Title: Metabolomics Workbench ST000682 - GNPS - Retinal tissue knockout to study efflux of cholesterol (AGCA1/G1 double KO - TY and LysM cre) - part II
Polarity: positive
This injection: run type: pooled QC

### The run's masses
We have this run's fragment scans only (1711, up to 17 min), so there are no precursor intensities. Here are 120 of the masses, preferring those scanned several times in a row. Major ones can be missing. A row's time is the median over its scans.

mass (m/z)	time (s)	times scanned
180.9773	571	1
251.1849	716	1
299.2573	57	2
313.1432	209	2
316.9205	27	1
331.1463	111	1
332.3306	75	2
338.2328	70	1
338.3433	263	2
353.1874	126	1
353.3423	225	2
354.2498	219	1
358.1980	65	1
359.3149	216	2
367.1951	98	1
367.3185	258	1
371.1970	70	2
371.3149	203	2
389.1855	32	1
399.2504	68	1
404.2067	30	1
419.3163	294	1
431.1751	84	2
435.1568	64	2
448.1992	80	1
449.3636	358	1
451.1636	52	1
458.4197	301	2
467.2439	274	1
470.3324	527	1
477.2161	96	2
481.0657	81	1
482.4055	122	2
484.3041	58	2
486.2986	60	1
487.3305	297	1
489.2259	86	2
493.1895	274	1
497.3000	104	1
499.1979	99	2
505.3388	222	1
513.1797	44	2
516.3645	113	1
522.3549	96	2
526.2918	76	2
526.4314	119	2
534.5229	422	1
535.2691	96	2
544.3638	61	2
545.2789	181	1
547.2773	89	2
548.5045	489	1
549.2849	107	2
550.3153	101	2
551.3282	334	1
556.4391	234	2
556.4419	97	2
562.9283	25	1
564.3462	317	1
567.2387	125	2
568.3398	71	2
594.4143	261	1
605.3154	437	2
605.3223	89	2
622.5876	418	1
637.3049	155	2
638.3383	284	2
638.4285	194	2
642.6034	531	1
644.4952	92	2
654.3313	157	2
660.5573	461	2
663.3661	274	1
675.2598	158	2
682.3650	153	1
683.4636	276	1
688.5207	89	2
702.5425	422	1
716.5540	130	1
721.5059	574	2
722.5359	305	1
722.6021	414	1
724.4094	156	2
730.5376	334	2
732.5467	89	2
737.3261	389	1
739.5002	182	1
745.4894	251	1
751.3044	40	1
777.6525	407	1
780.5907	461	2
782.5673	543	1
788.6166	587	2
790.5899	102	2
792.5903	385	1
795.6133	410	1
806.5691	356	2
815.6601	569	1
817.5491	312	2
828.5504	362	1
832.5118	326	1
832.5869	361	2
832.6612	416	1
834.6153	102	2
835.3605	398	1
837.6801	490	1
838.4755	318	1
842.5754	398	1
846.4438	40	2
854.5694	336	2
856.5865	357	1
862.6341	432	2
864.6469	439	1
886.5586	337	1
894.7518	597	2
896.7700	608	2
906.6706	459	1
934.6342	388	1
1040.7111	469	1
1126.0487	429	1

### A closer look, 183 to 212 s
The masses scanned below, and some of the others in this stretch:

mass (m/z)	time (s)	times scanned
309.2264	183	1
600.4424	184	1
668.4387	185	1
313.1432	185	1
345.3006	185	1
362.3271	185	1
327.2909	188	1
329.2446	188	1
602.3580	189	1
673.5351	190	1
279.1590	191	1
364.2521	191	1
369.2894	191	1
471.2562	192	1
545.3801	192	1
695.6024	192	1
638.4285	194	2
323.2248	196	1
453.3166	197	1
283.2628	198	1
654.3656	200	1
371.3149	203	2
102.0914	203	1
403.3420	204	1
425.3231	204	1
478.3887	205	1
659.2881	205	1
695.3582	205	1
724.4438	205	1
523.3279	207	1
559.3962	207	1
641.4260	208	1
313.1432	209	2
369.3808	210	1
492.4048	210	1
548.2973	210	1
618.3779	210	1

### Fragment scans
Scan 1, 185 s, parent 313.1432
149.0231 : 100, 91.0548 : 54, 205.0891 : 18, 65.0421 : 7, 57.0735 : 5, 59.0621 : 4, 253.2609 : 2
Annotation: [M+H]+ of C19H20O4; probably Benzyl butyl phthalate, CCCCOC(=O)c1ccccc1C(=O)OCc1ccccc1 or a near isomer.
Peak assignments:
- 91.0548 C7H7+
- 149.0231 C8H5O3+
Ranked candidates for C19H20O4 [M+H]+:
- Benzyl butyl phthalate, CCCCOC(=O)c1ccccc1C(=O)OCc1ccccc1, p=0.45
- not listed, p=0.55

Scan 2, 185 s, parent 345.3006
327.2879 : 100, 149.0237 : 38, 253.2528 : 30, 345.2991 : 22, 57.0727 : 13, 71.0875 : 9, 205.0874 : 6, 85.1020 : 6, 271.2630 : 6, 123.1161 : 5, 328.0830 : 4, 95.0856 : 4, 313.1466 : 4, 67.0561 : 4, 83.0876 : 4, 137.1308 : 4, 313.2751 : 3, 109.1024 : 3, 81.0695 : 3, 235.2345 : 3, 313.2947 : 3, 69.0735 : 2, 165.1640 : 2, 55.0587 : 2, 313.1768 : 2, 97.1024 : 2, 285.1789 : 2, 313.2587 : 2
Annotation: Probably MG 17:0, C20H40O4, as [M+H]+.
Peak assignments:
- 85.1020 C6H13+
- 95.0856 C7H11+
- 123.1161 C9H15+
- 253.2528 C17H33O+ (loss of C3H8O3)
- 271.2630 C17H35O2+ (loss of C3H6O2)
- 327.2879 C20H39O3+ (loss of H2O)
- 345.2991 C20H41O4+ (precursor)

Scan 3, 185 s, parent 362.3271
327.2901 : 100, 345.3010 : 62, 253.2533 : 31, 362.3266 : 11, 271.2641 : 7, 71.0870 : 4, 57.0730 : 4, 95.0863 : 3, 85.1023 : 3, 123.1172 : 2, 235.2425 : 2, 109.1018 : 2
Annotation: Comes out with scan 2, and together they fit one molecule, C20H40O4, as [M+H]+ there and [M+NH4]+ here. Probably MG 17:0, C20H40O4, as [M+NH4]+.
Peak assignments:
- 253.2533 C17H33O+
- 271.2641 C17H35O2+ (loss of C3H9NO2)
- 327.2901 C20H39O3+ (loss of H2O + NH3)
- 345.3010 C20H41O4+ (loss of NH3)
- 362.3266 C20H44NO4+ (precursor)

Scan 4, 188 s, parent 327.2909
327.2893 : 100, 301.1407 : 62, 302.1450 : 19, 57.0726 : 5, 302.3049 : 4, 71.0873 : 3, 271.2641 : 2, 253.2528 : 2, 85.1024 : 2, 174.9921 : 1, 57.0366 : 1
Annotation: Best ion formula, uncertain: C20H39O3+. A better scan would help confirm this.

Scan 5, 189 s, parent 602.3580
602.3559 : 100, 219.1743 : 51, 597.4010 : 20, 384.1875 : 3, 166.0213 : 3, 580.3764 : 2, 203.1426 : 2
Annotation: [M+Na]+ of C34H49N3O5, probably Cn1c(=O)n(Cc2cc(C(C)(C)C)c(O)c(C(C)(C)C)c2)c(=O)n(Cc2cc(C(C)(C)C)c(O)c(C(C)(C)C)c2)c1=O.
Peak assignments:
- 166.0213 C4H5N3NaO3+
- 219.1743 C15H23O+ (piece *Cc1cc(C(C)(C)C)c(O)c(C(C)(C)C)c1)
- 384.1875 C19H27N3NaO4+
- 602.3559 C34H49N3NaO5+ (precursor)
Ranked candidates for C34H49N3O5 [M+Na]+:
- Cn1c(=O)n(Cc2cc(C(C)(C)C)c(O)c(C(C)(C)C)c2)c(=O)n(Cc2cc(C(C)(C)C)c(O)c(C(C)(C)C)c2)c1=O, p=0.77
- not listed, p=0.23

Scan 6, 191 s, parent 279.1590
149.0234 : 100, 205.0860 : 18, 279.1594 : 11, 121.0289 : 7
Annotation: [M+H]+ of C16H22O4; a weak lead is Dibutyl phthalate, CCCCOC(=O)c1ccccc1C(=O)OCCCC or something close to it. Likely class: Benzene and substituted derivatives.
Peak assignments:
- 121.0289 C7H5O2+
- 149.0234 C8H5O3+
- 205.0860 C12H13O3+ (loss of C4H10O)
- 279.1594 C16H23O4+ (precursor)
Ranked candidates for C16H22O4 [M+H]+:
- Dibutyl phthalate, CCCCOC(=O)c1ccccc1C(=O)OCCCC, p=0.36
- Butyl isobutyl phthalate, CCCCOC(=O)c1ccccc1C(=O)OCC(C)C, p=0.10
- Octyl hydrogen phthalate, CCCCCCCCOC(=O)c1ccccc1C(=O)O, p=0.09
- Diisobutyl phthalate, CC(C)COC(=O)c1ccccc1C(=O)OCC(C)C, p=0.06
- not listed, p=0.39

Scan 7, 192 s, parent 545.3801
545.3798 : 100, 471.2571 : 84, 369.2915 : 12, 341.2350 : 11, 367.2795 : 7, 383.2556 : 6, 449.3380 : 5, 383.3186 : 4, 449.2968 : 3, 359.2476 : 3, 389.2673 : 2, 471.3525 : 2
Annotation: Best ion formula, uncertain: C31H54NaO6+. A better scan would help confirm this.

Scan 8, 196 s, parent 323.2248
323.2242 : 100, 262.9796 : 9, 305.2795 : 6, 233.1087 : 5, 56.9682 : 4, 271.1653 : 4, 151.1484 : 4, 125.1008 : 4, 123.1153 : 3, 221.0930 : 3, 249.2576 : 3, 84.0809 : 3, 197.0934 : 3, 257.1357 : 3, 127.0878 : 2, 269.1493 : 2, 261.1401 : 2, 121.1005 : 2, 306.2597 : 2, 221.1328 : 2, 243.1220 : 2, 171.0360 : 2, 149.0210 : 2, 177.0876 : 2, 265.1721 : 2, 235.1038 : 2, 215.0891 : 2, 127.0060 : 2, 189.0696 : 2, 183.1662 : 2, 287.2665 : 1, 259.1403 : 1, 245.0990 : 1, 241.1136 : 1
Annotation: By mass alone: 151.1484 C11H19+, 84.0809 C5H10N+.

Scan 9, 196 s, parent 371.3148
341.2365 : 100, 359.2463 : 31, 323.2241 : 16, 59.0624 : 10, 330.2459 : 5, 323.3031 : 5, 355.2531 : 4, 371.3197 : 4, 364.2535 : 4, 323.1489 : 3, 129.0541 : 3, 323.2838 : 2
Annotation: Best ion formula, uncertain: C22H43O4+. A better scan would help confirm this. Some main peaks are unassigned, so the spectrum may be mixed.

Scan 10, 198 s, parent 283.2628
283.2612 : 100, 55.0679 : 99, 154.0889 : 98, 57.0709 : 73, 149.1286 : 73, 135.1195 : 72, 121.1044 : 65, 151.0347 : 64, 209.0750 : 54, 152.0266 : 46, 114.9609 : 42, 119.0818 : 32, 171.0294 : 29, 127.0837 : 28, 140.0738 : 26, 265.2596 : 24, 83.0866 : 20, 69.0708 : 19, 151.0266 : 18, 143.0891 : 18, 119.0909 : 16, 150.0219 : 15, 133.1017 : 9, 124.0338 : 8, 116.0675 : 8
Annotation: Ion C18H35O2+, likely [M+H]+ of C18H34O2; structure open. Some main peaks are unassigned, so the spectrum may be mixed.

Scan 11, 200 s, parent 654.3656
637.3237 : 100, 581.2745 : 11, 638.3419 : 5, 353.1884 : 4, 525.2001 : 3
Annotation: Ranked ion formulas (unconfirmed): C37H52NO9+, score 0.18.

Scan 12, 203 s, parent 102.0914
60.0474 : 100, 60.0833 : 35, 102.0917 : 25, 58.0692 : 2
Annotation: Best ion formula, uncertain: C5H12NO+. Some main peaks are unassigned, so the spectrum may be mixed.

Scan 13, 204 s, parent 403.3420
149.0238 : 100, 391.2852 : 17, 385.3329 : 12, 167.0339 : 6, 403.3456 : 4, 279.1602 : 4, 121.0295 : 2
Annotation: Ion C23H47O5+, likely [M+H]+ of C23H46O5; structure open.

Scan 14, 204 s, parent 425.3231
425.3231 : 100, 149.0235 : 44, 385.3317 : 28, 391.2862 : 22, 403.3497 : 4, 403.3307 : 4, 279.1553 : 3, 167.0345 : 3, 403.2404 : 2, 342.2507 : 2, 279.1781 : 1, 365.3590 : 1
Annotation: Comes out with scan 13, and the two masses fit one molecule, C23H46O5, as [M+H]+ there and [M+Na]+ here. So this ion is probably C23H46NaO5+.

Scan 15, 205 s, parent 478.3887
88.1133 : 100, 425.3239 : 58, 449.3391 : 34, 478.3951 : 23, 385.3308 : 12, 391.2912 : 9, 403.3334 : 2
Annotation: The ion is C29H52NO4+. A better scan would help confirm this.

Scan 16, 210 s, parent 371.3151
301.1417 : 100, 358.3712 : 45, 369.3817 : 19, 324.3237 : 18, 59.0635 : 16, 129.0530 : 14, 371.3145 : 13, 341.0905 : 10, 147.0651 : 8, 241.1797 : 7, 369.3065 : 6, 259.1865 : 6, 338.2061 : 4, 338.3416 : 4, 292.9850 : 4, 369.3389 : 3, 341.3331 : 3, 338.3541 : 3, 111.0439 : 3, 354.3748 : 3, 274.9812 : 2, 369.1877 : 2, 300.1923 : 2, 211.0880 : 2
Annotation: The ion is C22H43O4+. A better scan would help confirm this. Some main peaks are unassigned, so the spectrum may be mixed.

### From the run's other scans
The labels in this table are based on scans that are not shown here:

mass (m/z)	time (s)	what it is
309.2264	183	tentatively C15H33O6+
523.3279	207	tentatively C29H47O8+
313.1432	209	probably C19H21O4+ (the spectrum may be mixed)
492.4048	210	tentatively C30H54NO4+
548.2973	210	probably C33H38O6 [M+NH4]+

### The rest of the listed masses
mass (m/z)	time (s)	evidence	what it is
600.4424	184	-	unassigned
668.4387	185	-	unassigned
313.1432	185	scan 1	likely Benzyl butyl phthalate or an isomer, C19H20O4 [M+H]+, usually a lab contaminant
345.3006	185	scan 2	likely MG 17:0, C20H40O4 [M+H]+
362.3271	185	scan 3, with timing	probably [M+NH4]+ of the molecule that gives 345.3006 (likely MG 17:0)
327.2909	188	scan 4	tentatively C20H39O3+
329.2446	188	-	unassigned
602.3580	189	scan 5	likely Cn1c(=O)n(Cc2cc(C(C)(C)C)c(O)c(C(C)(C)C)c2)c(=O)n(Cc2cc(C(C)(C)C)c(O)c(C(C)(C)C)c2)c1=O, C34H49N3O5 [M+Na]+, usually a lab contaminant
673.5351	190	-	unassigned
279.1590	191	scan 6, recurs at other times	tentatively Dibutyl phthalate or an isomer, C16H22O4 [M+H]+, usually a lab contaminant (perhaps background, or a peak's tail)
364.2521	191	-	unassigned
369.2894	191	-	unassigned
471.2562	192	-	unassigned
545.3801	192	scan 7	tentatively C31H54NaO6+
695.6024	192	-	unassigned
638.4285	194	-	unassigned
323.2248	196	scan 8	unassigned
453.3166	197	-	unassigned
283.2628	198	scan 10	probably C18H34O2 [M+H]+ (the spectrum may be mixed)
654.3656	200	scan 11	unassigned
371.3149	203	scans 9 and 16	tentatively C22H43O4+ (the spectrum may be mixed)
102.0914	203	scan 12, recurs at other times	tentatively C5H12NO+ (the spectrum may be mixed) (perhaps background, or a peak's tail)
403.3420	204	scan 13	probably C23H46O5 [M+H]+
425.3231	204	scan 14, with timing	probably [M+Na]+ of the molecule that gives 403.3420 (C23H46O5)
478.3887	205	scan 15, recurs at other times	probably C29H52NO4+ (perhaps background, or a peak's tail)
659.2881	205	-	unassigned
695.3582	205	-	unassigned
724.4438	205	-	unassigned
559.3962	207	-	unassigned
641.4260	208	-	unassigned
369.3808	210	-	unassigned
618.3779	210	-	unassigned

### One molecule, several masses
- At 185 s, 2 masses probably come from one molecule, likely MG 17:0 (C20H40O4): 345.3006 [M+H]+ and 362.3271 [M+NH4]+.
- At 204 s, 2 masses probably come from one molecule, C23H46O5: 403.3420 [M+H]+ and 425.3231 [M+Na]+.